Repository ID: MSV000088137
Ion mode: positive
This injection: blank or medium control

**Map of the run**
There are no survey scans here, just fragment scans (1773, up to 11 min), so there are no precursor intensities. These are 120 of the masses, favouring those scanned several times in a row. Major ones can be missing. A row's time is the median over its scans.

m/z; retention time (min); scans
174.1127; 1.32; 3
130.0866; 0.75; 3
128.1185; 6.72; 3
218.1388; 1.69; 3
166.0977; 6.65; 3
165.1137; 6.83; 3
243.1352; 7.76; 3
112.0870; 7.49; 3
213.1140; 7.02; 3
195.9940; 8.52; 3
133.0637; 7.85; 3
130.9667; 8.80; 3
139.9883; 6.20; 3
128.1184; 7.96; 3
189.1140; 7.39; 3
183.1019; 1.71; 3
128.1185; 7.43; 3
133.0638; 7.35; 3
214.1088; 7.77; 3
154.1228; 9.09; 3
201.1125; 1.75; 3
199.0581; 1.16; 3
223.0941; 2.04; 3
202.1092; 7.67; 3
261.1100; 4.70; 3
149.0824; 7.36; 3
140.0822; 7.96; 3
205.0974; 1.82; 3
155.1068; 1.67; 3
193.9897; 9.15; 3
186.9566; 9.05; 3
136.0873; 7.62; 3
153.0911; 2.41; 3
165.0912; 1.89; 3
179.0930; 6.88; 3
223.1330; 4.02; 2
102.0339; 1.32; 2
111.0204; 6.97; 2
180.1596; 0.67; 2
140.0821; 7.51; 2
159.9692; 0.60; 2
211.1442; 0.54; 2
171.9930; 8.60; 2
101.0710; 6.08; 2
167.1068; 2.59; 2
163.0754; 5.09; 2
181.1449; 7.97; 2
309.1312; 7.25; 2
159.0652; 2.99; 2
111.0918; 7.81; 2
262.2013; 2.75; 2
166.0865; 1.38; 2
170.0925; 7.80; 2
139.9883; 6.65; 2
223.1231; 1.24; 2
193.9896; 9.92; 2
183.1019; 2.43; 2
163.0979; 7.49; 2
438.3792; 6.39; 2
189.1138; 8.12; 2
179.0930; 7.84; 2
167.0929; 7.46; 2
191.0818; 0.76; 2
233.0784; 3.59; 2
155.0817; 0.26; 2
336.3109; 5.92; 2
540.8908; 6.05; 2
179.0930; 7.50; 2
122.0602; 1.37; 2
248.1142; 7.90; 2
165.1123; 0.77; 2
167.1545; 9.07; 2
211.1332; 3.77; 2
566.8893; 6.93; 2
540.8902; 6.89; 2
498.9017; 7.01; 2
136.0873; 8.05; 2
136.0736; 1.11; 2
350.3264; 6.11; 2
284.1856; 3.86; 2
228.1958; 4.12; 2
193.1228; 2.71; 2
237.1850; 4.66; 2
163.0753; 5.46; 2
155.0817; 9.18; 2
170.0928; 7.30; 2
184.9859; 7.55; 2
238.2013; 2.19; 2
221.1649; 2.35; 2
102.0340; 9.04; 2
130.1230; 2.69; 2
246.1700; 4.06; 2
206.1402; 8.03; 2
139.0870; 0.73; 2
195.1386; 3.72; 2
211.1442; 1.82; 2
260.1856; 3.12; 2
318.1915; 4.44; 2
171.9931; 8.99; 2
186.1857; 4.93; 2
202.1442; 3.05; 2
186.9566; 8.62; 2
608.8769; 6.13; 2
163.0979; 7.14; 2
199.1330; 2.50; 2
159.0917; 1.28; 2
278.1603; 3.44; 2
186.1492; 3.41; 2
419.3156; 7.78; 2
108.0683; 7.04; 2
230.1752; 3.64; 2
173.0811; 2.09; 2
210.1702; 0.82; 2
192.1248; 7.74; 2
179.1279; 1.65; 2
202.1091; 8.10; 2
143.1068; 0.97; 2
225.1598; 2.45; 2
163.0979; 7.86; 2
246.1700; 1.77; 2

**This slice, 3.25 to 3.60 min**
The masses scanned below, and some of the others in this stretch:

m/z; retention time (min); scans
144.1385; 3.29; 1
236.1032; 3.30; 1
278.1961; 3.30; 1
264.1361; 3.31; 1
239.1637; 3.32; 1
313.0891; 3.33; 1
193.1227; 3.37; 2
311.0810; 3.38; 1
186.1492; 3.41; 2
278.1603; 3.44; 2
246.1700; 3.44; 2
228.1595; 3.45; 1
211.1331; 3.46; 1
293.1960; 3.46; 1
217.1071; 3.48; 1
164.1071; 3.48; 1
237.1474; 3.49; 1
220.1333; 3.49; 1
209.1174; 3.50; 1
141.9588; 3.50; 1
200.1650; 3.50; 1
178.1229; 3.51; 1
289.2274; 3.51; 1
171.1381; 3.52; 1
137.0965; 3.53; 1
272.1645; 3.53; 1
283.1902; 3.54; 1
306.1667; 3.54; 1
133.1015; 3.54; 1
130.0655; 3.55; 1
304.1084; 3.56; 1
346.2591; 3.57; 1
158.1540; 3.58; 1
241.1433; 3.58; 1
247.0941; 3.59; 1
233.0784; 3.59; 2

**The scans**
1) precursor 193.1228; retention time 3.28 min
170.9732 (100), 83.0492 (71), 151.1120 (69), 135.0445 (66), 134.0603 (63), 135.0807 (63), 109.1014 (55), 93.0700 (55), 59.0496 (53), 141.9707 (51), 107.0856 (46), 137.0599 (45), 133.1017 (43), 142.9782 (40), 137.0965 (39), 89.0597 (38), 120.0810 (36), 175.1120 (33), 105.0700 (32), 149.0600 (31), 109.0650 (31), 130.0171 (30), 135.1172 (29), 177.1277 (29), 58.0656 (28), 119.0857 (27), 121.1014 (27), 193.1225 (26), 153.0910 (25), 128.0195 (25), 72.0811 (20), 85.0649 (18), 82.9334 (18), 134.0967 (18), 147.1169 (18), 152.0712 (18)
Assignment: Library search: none. Formula: undetermined. Precursor loses H2O to 175.1120, C2H2O to 151.1120, C4H8 to 137.0599, C2H4O2 to 133.1017. Small ions: 151.1120 C10H15O+, 147.1169 C11H15+, 137.0965 C9H13O+, 135.1172 C10H15+, 135.0807 C9H11O+, 134.0967 C9H12N+, 133.1017 C10H13+, 121.1014 C9H13+, 120.0810 C8H10N+, 119.0857 C9H11+, 109.1014 C8H13+, 109.0650 C7H9O+, 107.0856 C8H11+, 105.0700 C8H9+, 93.0700 C7H9+, 89.0597 C4H9O2+, 85.0649 C5H9O+, 83.0492 C5H7O+, 72.0811 C4H10N+, 59.0496 C3H7O+, 58.0656 C3H8N+. Commonly read as 120.0810 (phenylalanine immonium), 89.0597 (polyethylene glycol unit), though other structures fit.

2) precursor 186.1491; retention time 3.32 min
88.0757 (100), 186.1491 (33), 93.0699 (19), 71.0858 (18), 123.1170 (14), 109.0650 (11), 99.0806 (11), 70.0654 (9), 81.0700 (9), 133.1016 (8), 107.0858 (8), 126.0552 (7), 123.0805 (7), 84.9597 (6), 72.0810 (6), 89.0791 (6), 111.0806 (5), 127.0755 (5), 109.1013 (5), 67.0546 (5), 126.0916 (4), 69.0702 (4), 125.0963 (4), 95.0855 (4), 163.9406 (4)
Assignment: Ion C10H20NO2+, likely [M+H]+ of C10H19NO2; structure open.
Annotated peaks:
186.1491 C10H20NO2+ precursor
133.1016 C10H13+ (loss of 2 H2O + NH3)
127.0755 C7H11O2+ (loss of C3H9N)
126.0916 C7H12NO+ (loss of C3H8O)
125.0963 C8H13O+ (loss of C2H7NO)
123.1170 C9H15+ (loss of CH5NO2)
123.0805 C8H11O+
111.0806 C7H11O+ (loss of C3H9NO)
109.1013 C8H13+ (loss of C2H7NO2)
109.0650 C7H9O+
107.0858 C8H11+
99.0806 C6H11O+ (loss of C4H9NO)
95.0855 C7H11+ (loss of C3H9NO2)
93.0699 C7H9+
88.0757 C4H10NO+ (loss of C6H10O)
81.0700 C6H9+ (loss of C4H11NO2)
72.0810 C4H10N+ (loss of C6H10O2)
71.0858 C5H11+ (loss of C5H9NO2)
70.0654 C4H8N+ (loss of C6H12O2)
69.0702 C5H9+ (loss of C5H11NO2)
67.0546 C5H7+ (loss of C5H13NO2)
Possible structures for C10H19NO2 [M+H]+ (probability):
1-morpholin-4-ylhexan-1-one, CCCCCC(=O)N1CCOCC1 (0.19)
N-(3-oxobutan-2-yl)hexanamide, CCCCCC(=O)NC(C)C(C)=O (0.03)
other (0.78)

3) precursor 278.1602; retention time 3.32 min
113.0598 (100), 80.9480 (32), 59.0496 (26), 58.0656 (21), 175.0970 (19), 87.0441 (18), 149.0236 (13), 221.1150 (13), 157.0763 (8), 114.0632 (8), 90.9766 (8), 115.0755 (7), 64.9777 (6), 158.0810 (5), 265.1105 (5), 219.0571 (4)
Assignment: Ion formula probably C12H24NO6+. This spectrum alone may not be enough to confirm it.
Annotated peaks:
175.0970 C8H15O4+ (loss of C4H9NO2)
158.0810 C7H12NO3+ (loss of C5H12O3)
149.0236 C8H5O3+
115.0755 C6H11O2+ (loss of C6H13NO4)
113.0598 C6H9O2+ (loss of C6H15NO4)
87.0441 C4H7O2+ (loss of C8H17NO4)
59.0496 C3H7O+

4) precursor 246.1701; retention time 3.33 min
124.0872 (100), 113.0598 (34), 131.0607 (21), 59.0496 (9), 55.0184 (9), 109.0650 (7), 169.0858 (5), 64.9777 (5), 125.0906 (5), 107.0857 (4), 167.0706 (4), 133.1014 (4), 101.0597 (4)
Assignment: Ion formula probably C12H24NO4+. A better scan would help confirm this.

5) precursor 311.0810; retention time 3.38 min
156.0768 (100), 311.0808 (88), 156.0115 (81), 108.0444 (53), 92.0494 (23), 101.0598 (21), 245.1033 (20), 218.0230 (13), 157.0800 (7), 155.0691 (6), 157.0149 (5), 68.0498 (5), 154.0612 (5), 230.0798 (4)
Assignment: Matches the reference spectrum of Sulfadimethoxine. Formula C12H14N4O4S, ion [M+H]+, structure c1(S(=O)(=O)Nc2cc(OC)nc(OC)n2)ccc(N)cc1. Ambiguous: Sulfadoxine (COc1ncnc(NS(=O)(=O)c2ccc(N)cc2)c1OC) fits too. Compound class: Benzenoids > Benzene and substituted derivatives.
Annotated peaks:
311.0808 C12H15N4O4S+ precursor
245.1033 C12H13N4O2+ (loss of H2O2S)
218.0230 C6H8N3O4S+ (loss of C6H7N)
156.0768 C6H10N3O2+ (loss of C6H5NO2S)
156.0115 C6H6NO2S+ (loss of C6H9N3O2)
154.0612 C6H8N3O2+ (loss of C6H7NO2S)
108.0444 C6H6NO+
92.0494 C6H6N+
68.0498 C4H6N+

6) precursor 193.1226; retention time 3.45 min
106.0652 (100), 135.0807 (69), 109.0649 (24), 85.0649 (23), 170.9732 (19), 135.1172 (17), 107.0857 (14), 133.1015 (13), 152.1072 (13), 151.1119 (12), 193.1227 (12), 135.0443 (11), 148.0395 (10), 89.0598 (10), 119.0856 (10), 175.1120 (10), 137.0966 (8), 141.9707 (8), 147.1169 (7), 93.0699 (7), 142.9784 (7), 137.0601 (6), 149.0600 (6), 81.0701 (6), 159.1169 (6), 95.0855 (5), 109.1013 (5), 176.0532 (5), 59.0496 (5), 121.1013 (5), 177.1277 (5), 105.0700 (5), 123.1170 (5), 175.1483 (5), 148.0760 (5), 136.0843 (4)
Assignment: Composition C12H17O2+; not identified further.
Annotated peaks:
193.1227 C12H17O2+ precursor
175.1120 C12H15O+ (loss of H2O)
151.1119 C10H15O+ (loss of C2H2O)
149.0600 C9H9O2+ (loss of C3H8)
147.1169 C11H15+ (loss of CH2O2)
137.0966 C9H13O+ (loss of C3H4O)
137.0601 C8H9O2+ (loss of C4H8)
135.1172 C10H15+ (loss of C2H2O2)
135.0807 C9H11O+ (loss of C3H6O)
135.0443 C8H7O2+ (loss of C4H10)
133.1015 C10H13+ (loss of C2H4O2)
123.1170 C9H15+ (loss of C3H2O2)
121.1013 C9H13+ (loss of C3H4O2)
119.0856 C9H11+ (loss of C3H6O2)
109.1013 C8H13+ (loss of C4H4O2)
109.0649 C7H9O+ (loss of C5H8O)
107.0857 C8H11+ (loss of C4H6O2)
105.0700 C8H9+ (loss of C4H8O2)
95.0855 C7H11+ (loss of C5H6O2)
93.0699 C7H9+ (loss of C5H8O2)
85.0649 C5H9O+ (loss of C7H8O)
81.0701 C6H9+ (loss of C6H8O2)
59.0496 C3H7O+ (loss of C9H10O)
Possible structures (probability):
Jasmonic acid, CCC=CCC1C(=O)CCC1CC(=O)O as [M+H-H2O]+ (0.09)
CC1=CC(=O)CC(C)C12CCC(=O)C2 as [M+H]+ (0.04)
other (0.87)

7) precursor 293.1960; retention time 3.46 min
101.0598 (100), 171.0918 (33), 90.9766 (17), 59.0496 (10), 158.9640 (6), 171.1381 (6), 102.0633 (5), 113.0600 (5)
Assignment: Ion C14H29O6+, likely [M+H]+ of C14H28O6; structure open.
Annotated peaks:
171.1381 C10H19O2+ (loss of C4H10O4)
113.0600 C6H9O2+
101.0598 C5H9O2+ (loss of C9H20O4)
59.0496 C3H7O+

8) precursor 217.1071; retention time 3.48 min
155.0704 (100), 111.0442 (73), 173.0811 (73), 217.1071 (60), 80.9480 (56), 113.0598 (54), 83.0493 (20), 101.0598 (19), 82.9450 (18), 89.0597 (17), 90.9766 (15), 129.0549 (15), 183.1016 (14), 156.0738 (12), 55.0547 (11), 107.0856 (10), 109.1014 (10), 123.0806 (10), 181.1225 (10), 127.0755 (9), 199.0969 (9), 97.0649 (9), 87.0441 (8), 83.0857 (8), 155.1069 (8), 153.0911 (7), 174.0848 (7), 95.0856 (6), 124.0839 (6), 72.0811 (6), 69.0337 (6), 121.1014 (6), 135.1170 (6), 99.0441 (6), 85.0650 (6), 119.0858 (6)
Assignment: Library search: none. Candidate ion formulas, none certain: C10H17O5+, score 0.87. The first would be C10H16O5 as [M+H]+. Assuming C10H17O5+: peaks explained: 199.0969 C10H15O4+, 173.0811 C8H13O4+, 155.1069 C9H15O2+, 155.0704 C8H11O3+, 153.0911 C9H13O2+, 129.0549 C6H9O3+, 127.0755 C7H11O2+, 123.0806 C8H11O+, 121.1014 C9H13+, 119.0858 C9H11+, 113.0598 C6H9O2+, 111.0442 C6H7O2+, 109.1014 C8H13+, 107.0856 C8H11+, 101.0598 C5H9O2+, 99.0441 C5H7O2+, 97.0649 C6H9O+, 95.0856 C7H11+, 89.0597 C4H9O2+, 87.0441 C4H7O2+, 85.0650 C5H9O+, 83.0857 C6H11+, 83.0493 C5H7O+, 69.0337 C4H5O+, 55.0547 C4H7+. Precursor loses C6H10O5 to 55.0547.

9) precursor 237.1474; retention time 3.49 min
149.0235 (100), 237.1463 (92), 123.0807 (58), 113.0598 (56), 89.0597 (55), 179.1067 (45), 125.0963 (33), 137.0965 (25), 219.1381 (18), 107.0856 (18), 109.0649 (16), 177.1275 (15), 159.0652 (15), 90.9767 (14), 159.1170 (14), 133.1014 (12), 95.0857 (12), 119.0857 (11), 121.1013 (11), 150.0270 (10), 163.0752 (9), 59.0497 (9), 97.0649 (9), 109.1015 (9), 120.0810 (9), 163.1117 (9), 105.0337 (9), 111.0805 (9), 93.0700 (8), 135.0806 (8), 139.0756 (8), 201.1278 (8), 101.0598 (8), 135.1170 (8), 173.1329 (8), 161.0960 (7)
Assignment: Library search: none. Formula: undetermined. Precursor loses H2O to 219.1381. Small ions: 173.1329 C13H17+, 159.1170 C12H15+, 137.0965 C9H13O+, 135.1170 C10H15+, 135.0806 C9H11O+, 133.1014 C10H13+, 125.0963 C8H13O+, 123.0807 C8H11O+, 121.1013 C9H13+, 119.0857 C9H11+, 113.0598 C6H9O2+, 111.0805 C7H11O+, 109.1015 C8H13+, 109.0649 C7H9O+, 107.0856 C8H11+, 101.0598 C5H9O2+, 97.0649 C6H9O+, 95.0857 C7H11+, 93.0700 C7H9+, 89.0597 C4H9O2+, 59.0497 C3H7O+. Commonly read as 89.0597 (polyethylene glycol unit), though other structures fit.

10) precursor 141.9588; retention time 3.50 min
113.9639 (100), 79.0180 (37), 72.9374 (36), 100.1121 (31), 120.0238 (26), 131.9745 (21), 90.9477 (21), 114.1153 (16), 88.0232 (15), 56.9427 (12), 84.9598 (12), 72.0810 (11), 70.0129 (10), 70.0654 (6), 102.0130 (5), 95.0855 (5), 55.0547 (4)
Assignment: Likely iron adduct ion: FeC3H4NO2+.

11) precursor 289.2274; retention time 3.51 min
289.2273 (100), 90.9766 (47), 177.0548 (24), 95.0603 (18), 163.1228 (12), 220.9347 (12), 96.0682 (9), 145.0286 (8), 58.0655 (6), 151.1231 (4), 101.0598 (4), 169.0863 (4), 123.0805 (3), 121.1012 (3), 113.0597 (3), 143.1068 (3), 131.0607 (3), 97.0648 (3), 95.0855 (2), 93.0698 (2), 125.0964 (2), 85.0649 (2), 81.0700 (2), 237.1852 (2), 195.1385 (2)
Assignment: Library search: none. Formula: undetermined. Small ions: 163.1228 C10H15N2+, 151.1231 C9H15N2+, 131.0607 C8H7N2+, 123.0805 C8H11O+, 121.1012 C9H13+, 97.0648 C6H9O+, 95.0855 C7H11+, 95.0603 C5H7N2+, 93.0698 C7H9+, 58.0655 C3H8N+.

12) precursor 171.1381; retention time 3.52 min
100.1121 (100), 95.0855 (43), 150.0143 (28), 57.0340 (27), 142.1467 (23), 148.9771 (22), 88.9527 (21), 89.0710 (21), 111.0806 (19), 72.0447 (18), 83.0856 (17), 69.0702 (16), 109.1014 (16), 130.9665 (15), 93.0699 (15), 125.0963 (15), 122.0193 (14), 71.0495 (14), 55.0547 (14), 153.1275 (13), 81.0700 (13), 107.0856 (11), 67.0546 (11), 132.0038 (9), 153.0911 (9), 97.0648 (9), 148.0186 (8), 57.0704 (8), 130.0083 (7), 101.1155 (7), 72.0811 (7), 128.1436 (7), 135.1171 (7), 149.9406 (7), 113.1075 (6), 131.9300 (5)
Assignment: Ion C10H19O2+, likely [M+H]+ of C10H18O2; structure open.

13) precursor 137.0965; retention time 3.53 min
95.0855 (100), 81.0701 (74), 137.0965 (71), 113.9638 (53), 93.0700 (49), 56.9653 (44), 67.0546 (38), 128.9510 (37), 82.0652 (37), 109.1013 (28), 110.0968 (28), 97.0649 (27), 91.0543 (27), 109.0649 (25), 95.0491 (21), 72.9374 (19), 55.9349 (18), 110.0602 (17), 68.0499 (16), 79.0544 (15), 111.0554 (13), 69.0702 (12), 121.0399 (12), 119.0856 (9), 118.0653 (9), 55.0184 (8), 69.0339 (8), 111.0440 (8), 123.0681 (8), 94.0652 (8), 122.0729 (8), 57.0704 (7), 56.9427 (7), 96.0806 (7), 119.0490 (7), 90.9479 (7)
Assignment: Composition C9H13O+; not identified further.
Annotated peaks:
137.0965 C9H13O+ precursor
119.0856 C9H11+ (loss of H2O)
109.1013 C8H13+ (loss of CO)
109.0649 C7H9O+ (loss of C2H4)
97.0649 C6H9O+ (loss of C3H4)
95.0855 C7H11+ (loss of C2H2O)
95.0491 C6H7O+ (loss of C3H6)
93.0700 C7H9+ (loss of C2H4O)
91.0543 C7H7+ (loss of C2H6O)
81.0701 C6H9+ (loss of C3H4O)
79.0544 C6H7+ (loss of C3H6O)
69.0702 C5H9+ (loss of C4H4O)
69.0339 C4H5O+ (loss of C5H8)
67.0546 C5H7+ (loss of C4H6O)
57.0704 C4H9+ (loss of C5H4O)
55.0184 C3H3O+ (loss of C6H10)

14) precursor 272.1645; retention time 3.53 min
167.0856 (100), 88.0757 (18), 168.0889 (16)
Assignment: [M+H]+ of Diphenhydramine-N-oxide (C17H21NO2); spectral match. C[N+](C)([O-])CCOC(c1ccccc1)c1ccccc1.
Annotated peaks:
167.0856 C13H11+ (*C(c1ccccc1)c1ccccc1)
88.0757 C4H10NO+ (*CC[N+](C)(C)[O-])

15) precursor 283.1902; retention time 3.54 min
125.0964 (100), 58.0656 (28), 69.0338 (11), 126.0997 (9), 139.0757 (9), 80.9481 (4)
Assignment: Ion C16H27O4+, likely [M+H]+ of C16H26O4; structure open. A better scan would help confirm this.
Annotated peaks:
139.0757 C8H11O2+ (loss of C8H16O2)
125.0964 C8H13O+ (loss of C8H14O3)
69.0338 C4H5O+

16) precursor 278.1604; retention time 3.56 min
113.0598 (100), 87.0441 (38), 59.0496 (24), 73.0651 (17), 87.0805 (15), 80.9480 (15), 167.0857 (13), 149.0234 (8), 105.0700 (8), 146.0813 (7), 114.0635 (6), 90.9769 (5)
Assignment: Ion formula probably C12H24NO6+.
Annotated peaks:
149.0234 C8H5O3+
113.0598 C6H9O2+ (loss of C6H15NO4)
105.0700 C8H9+
87.0805 C5H11O+ (loss of C7H13NO5)
87.0441 C4H7O2+ (loss of C8H17NO4)
73.0651 C4H9O+
59.0496 C3H7O+

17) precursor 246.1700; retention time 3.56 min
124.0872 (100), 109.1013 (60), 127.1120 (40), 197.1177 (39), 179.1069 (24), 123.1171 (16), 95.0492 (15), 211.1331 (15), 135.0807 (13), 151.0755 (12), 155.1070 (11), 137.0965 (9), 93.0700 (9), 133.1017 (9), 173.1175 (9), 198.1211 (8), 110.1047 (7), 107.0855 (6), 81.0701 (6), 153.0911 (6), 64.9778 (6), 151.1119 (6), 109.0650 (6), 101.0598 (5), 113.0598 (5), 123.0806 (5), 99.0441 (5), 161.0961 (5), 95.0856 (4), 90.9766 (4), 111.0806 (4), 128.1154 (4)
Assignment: Ion C12H24NO4+, likely [M+NH4]+ of C12H20O4; structure open. Likely class: Keto acids and derivatives.
Annotated peaks:
211.1331 C12H19O3+ (loss of H2O + NH3)
197.1177 C11H17O3+
179.1069 C11H15O2+
173.1175 C9H17O3+ (loss of C3H7NO)
161.0961 C11H13O+
155.1070 C9H15O2+ (loss of C3H9NO2)
153.0911 C9H13O2+
151.1119 C10H15O+
151.0755 C9H11O2+
137.0965 C9H13O+
135.0807 C9H11O+
133.1017 C10H13+
127.1120 C8H15O+ (loss of C4H9NO3)
123.1171 C9H15+ (loss of C3H9NO4)
123.0806 C8H11O+
113.0598 C6H9O2+ (loss of C6H15NO2)
111.0806 C7H11O+ (loss of C5H13NO3)
109.1013 C8H13+ (loss of C4H11NO4)
109.0650 C7H9O+
107.0855 C8H11+
101.0598 C5H9O2+ (loss of C7H15NO2)
99.0441 C5H7O2+ (loss of C7H17NO2)
95.0856 C7H11+ (loss of C5H13NO4)
95.0492 C6H7O+
93.0700 C7H9+
81.0701 C6H9+ (loss of C6H15NO4)

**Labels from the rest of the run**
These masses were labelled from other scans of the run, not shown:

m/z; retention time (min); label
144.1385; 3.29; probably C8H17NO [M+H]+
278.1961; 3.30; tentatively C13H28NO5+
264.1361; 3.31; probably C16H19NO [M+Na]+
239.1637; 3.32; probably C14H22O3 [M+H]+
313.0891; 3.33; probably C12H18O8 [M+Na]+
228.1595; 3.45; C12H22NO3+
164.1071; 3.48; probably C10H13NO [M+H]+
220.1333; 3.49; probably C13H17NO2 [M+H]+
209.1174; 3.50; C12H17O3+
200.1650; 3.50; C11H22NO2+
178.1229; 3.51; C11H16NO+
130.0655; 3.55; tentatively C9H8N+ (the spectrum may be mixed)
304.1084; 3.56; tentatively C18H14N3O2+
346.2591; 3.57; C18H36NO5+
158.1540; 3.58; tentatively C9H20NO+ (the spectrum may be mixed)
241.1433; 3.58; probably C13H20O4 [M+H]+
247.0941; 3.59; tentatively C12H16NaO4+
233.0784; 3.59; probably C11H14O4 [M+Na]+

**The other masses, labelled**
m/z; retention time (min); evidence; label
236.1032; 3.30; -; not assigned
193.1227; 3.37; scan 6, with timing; probably [M+H-2H2O]+ of the molecule that gives 246.1700 (C12H20O4)
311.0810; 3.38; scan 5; putatively Sulfadimethoxine or an isomer, C12H14N4O4S [M+H]+, often an added standard
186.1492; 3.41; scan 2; probably C10H19NO2 [M+H]+
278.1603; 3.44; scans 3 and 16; tentatively C12H24NO6+
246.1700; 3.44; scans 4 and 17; probably C12H20O4 [M+NH4]+
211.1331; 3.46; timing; probably [M+H-H2O]+ of the molecule that gives 246.1700 (C12H20O4)
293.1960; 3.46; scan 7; probably C14H28O6 [M+H]+
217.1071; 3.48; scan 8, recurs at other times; not assigned (perhaps background, or a peak's tail)
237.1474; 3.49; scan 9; not assigned
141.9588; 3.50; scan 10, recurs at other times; probably an iron adduct ion (perhaps background, or a peak's tail)
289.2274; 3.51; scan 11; not assigned
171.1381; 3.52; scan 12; probably C10H18O2 [M+H]+
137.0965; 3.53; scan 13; C9H13O+
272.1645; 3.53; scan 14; putatively Diphenhydramine-N-oxide, C17H21NO2 [M+H]+
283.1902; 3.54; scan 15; probably C16H26O4 [M+H]+
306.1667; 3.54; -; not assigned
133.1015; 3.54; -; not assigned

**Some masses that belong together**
- At 3.44 min, 3 masses probably come from one molecule, C12H20O4: 246.1700 [M+NH4]+, 211.1331 [M+H-H2O]+ and 193.1227 [M+H-2H2O]+.